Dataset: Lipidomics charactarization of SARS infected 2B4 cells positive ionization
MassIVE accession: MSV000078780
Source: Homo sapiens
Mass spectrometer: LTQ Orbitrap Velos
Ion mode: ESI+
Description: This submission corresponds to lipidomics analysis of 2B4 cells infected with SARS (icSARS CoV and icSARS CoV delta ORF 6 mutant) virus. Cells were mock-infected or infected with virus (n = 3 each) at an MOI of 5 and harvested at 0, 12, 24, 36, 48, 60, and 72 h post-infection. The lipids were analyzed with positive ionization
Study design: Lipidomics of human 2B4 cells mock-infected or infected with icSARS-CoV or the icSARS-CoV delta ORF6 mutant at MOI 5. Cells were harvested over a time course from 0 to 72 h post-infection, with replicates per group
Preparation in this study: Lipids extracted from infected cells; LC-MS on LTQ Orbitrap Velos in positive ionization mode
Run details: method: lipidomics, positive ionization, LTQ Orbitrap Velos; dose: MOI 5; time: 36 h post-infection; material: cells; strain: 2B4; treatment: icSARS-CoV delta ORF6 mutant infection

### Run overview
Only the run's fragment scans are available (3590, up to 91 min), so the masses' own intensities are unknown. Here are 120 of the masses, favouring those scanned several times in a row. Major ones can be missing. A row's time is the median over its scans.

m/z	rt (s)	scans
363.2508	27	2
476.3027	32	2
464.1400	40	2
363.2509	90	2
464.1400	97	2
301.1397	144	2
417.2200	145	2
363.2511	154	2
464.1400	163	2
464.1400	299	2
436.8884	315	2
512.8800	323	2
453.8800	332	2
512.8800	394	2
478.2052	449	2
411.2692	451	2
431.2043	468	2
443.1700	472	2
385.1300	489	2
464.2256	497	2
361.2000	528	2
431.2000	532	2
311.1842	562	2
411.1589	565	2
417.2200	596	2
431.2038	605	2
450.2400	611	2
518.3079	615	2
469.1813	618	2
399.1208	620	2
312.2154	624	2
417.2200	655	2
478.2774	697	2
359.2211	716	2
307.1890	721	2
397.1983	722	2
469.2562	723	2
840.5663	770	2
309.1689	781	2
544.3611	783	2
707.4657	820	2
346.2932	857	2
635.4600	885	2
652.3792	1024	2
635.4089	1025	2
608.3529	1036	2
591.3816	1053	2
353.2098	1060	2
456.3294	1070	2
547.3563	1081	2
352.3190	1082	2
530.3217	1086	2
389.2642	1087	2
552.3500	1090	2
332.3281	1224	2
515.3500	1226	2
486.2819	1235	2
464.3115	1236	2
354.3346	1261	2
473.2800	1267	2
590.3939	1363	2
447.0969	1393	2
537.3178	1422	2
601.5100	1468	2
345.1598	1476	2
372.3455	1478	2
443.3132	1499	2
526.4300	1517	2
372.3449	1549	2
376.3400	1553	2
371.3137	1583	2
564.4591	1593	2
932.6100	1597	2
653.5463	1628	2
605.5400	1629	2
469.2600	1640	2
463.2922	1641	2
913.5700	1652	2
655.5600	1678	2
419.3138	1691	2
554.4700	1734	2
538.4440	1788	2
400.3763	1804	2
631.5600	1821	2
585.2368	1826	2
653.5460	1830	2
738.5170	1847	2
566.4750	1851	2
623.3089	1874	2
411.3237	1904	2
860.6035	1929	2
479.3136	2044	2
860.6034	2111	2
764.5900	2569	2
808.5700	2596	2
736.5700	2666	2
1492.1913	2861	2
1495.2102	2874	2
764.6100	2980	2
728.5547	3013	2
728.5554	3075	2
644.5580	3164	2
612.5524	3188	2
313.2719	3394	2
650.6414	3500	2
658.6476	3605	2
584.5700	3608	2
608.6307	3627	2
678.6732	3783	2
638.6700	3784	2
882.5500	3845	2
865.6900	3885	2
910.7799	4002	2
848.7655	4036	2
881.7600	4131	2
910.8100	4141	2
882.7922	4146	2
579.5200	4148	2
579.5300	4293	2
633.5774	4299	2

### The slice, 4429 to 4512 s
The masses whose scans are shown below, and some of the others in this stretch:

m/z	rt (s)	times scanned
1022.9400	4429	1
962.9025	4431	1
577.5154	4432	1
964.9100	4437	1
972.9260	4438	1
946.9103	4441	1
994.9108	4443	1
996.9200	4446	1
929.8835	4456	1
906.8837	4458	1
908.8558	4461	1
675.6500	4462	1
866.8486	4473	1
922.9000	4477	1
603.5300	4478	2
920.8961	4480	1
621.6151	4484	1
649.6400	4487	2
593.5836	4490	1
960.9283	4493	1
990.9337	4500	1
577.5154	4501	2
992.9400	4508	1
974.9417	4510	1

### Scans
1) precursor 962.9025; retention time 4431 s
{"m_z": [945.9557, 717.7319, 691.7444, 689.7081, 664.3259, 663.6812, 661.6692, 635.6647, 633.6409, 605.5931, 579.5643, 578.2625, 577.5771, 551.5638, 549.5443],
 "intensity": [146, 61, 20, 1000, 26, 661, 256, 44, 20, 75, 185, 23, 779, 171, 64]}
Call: Tentative composition C61H120NO6+. This scan alone may not settle the call.

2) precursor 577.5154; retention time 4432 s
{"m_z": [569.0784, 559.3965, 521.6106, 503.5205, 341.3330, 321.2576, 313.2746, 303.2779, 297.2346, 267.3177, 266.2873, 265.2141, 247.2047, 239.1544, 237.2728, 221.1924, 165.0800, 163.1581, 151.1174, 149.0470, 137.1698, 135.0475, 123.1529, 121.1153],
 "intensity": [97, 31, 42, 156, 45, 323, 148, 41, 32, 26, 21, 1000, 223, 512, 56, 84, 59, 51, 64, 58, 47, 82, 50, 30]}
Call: Tentative composition C37H69O4+.
Assigned peaks: 247.2047 C17H27O+ | 265.2141 C17H29O2+

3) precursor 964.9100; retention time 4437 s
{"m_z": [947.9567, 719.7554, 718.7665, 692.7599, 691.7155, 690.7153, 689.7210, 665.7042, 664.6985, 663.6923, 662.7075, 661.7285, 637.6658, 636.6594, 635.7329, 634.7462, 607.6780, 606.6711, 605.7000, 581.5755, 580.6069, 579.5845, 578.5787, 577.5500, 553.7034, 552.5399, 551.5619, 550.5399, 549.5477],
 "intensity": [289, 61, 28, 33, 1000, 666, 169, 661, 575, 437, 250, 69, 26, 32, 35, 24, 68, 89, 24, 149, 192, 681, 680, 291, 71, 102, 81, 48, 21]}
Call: Tentative composition C61H120NO6+. The selected precursor is its M+2 isotope peak.

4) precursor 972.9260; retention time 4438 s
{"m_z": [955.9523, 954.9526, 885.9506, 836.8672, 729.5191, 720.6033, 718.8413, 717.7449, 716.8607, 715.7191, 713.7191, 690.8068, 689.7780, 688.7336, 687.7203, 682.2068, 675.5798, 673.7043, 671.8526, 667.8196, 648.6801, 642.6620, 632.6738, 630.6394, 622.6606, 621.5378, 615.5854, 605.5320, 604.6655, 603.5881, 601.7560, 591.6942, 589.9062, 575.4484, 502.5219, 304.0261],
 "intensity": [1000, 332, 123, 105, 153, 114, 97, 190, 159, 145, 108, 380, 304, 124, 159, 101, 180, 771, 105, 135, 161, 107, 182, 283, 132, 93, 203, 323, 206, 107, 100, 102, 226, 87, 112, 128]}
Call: Tentative composition C63H122NO5+. This scan alone may not settle the call.

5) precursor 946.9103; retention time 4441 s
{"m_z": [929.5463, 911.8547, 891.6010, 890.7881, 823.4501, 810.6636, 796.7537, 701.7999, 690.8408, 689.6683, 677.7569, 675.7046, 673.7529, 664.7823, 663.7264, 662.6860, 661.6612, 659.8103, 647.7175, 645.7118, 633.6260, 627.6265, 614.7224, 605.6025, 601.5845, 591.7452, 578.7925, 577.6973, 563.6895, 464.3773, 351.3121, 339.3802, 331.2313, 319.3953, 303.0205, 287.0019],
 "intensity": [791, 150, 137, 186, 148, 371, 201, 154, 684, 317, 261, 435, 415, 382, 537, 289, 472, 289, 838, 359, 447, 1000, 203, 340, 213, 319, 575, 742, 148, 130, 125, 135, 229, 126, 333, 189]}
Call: Tentative composition C61H120NO5+.

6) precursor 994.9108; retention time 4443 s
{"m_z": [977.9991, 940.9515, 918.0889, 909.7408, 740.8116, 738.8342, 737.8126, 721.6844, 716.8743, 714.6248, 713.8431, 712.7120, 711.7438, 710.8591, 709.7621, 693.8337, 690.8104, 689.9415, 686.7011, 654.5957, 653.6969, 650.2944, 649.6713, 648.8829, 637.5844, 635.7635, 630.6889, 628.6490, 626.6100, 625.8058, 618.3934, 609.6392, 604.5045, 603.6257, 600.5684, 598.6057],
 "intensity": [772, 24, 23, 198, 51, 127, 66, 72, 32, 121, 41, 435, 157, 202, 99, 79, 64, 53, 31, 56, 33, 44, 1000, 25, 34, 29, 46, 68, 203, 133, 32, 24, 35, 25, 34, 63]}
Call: Tentative composition C63H121NNaO5+. Another ion of the same compound would help confirm this.

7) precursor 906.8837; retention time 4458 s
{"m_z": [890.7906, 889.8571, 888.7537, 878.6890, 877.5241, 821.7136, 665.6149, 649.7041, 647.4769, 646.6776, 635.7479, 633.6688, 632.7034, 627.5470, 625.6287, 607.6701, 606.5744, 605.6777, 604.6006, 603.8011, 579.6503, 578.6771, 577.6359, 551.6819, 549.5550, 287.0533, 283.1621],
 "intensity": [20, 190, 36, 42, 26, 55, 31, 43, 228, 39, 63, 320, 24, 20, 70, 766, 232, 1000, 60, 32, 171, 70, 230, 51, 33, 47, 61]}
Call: Tentative composition C58H116NO5+. This scan alone may not settle the call.

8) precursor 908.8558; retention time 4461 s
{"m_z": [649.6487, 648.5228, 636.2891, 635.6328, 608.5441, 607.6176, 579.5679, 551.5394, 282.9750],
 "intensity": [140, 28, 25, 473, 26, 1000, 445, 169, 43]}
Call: Composition C57H114NO6+; not identified further.
Assigned peaks: 551.5394 C36H71O3+ | 579.5679 C38H75O3+ | 635.6328 C42H83O3+ | 649.6487 C43H85O3+

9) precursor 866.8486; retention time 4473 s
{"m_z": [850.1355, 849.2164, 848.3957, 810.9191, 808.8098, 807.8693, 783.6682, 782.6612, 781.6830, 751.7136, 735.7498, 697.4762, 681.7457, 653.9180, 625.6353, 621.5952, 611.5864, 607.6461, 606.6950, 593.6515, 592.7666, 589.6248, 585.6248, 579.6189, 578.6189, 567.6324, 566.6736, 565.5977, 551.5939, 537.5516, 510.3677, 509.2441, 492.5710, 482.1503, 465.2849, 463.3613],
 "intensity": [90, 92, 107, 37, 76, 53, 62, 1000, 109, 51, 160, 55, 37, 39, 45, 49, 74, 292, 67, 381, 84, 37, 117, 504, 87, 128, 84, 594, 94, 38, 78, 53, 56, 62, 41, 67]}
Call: Tentative composition C55H112NO5+. This scan alone may not settle the call.

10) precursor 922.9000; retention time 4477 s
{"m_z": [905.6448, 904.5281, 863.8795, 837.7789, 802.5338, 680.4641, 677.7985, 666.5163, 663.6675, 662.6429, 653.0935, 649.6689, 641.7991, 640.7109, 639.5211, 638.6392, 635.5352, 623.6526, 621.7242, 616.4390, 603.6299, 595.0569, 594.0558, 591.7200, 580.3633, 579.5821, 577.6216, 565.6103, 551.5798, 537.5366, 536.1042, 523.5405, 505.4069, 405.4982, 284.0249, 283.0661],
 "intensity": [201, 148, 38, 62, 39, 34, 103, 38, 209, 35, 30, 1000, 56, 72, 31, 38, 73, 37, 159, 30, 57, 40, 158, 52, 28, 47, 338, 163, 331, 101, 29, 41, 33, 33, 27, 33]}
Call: Tentative composition C59H118NO5+. The selected precursor is its M+2 isotope peak.

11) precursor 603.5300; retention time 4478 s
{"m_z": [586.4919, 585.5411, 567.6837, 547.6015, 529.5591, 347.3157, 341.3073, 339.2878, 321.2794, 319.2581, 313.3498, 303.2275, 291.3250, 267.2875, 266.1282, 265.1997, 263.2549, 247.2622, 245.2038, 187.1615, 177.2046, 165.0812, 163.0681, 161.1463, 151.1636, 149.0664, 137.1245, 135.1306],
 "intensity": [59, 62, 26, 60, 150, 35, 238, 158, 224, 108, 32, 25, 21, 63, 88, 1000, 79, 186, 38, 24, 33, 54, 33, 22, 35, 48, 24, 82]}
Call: Tentative composition C39H71O4+. This scan alone may not settle the call.

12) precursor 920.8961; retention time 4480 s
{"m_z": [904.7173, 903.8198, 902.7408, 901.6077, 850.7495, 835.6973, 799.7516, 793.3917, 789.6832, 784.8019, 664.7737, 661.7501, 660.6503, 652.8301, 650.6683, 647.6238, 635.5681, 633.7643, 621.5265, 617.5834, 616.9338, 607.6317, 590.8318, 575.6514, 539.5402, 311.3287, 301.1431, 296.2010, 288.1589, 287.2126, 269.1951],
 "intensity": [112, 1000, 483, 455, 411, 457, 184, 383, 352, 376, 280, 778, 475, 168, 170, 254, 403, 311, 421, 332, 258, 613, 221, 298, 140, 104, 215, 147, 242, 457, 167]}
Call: Tentative composition C59H118NO5+. Much of the strong signal is not assigned to this ion.

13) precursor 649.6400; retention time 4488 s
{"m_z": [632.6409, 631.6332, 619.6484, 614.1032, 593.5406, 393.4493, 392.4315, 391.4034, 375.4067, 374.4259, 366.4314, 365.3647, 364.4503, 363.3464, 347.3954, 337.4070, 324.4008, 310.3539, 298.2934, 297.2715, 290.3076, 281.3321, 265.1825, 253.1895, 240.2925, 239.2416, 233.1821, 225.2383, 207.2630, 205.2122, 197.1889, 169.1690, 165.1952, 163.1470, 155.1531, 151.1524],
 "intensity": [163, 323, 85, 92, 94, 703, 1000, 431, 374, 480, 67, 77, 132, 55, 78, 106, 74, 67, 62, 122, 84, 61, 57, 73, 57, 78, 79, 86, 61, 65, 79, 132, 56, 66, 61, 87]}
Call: Low-mass fragments fit 169.1690 C10H21N2+, 163.1470 C12H19+, 155.1531 C9H19N2+.

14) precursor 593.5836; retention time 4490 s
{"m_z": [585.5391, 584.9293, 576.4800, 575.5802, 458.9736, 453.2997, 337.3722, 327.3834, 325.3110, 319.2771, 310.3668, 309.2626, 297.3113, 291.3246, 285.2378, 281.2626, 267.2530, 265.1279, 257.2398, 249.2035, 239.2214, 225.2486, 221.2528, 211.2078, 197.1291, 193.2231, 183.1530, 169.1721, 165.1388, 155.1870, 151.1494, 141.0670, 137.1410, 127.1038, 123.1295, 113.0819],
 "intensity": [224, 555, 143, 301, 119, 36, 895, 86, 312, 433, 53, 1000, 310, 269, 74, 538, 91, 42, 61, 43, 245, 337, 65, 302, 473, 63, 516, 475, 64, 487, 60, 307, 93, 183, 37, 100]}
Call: Tentative composition C39H77O3+. This scan alone may not settle the call. Much of the strong signal is not assigned to this ion.

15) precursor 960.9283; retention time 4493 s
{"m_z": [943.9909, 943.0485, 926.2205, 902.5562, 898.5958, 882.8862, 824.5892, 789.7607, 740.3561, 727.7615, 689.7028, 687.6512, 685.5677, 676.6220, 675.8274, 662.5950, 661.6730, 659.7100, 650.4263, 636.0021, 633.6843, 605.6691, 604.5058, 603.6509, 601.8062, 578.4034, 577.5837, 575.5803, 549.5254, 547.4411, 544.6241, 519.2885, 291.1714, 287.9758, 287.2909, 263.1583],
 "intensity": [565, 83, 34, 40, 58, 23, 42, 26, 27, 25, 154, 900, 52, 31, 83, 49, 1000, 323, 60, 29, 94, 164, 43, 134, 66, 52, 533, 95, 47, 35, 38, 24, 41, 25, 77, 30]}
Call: Tentative composition C62H122NO5+. This scan alone may not settle the call.

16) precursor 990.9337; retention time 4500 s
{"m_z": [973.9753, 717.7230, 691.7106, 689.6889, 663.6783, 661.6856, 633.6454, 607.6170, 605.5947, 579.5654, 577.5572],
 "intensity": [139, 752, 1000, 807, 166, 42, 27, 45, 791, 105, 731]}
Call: Tentative composition C63H124NO6+. This scan alone may not settle the call.

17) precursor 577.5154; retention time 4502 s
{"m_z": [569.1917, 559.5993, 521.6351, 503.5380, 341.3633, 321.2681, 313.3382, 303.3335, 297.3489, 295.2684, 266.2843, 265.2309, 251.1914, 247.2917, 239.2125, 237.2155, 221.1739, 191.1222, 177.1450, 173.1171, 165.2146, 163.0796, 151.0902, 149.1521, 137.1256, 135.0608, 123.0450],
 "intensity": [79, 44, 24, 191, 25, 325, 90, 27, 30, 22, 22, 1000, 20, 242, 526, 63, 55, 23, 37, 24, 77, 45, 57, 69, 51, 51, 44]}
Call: Composition C37H69O4+; not identified further. This scan alone may not settle the call. Much of the strong signal is not assigned to this ion.

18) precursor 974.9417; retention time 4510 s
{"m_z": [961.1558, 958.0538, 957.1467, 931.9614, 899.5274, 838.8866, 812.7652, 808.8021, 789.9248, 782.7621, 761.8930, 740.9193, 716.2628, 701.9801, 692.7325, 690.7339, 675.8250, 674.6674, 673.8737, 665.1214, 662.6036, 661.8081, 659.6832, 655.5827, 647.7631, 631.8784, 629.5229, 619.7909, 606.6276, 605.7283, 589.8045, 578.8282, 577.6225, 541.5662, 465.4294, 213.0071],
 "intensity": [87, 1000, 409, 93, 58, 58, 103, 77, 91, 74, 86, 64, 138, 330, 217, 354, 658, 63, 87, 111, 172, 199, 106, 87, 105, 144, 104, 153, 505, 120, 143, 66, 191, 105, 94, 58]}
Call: Tentative composition C63H124NO5+. This scan alone may not settle the call.

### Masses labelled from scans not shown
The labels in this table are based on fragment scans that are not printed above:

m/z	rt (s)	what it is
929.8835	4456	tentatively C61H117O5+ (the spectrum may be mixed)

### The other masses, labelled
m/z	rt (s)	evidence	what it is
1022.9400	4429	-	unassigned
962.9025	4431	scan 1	tentatively C61H120NO6+
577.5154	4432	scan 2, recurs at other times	tentatively C37H69O4+ (perhaps background, or a peak's tail)
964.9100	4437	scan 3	perhaps an isotope peak of C61H120NO6+
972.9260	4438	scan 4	tentatively C63H122NO5+
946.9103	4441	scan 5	tentatively C61H120NO5+
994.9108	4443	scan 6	tentatively C63H121NNaO5+
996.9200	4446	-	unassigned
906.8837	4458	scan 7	tentatively C58H116NO5+
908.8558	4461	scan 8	C57H114NO6+
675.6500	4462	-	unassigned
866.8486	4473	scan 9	tentatively C55H112NO5+
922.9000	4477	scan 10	perhaps an isotope peak of C59H118NO5+
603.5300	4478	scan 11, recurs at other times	tentatively C39H71O4+ (perhaps background, or a peak's tail)
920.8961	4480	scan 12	tentatively C59H118NO5+ (the spectrum may be mixed)
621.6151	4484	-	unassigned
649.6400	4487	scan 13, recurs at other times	unassigned (perhaps background, or a peak's tail)
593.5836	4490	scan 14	tentatively C39H77O3+ (the spectrum may be mixed)
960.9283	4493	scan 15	tentatively C62H122NO5+
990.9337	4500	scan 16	tentatively C63H124NO6+
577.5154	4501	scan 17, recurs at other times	probably C37H69O4+ (the spectrum may be mixed) (perhaps background, or a peak's tail)
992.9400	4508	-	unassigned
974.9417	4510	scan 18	tentatively C63H124NO5+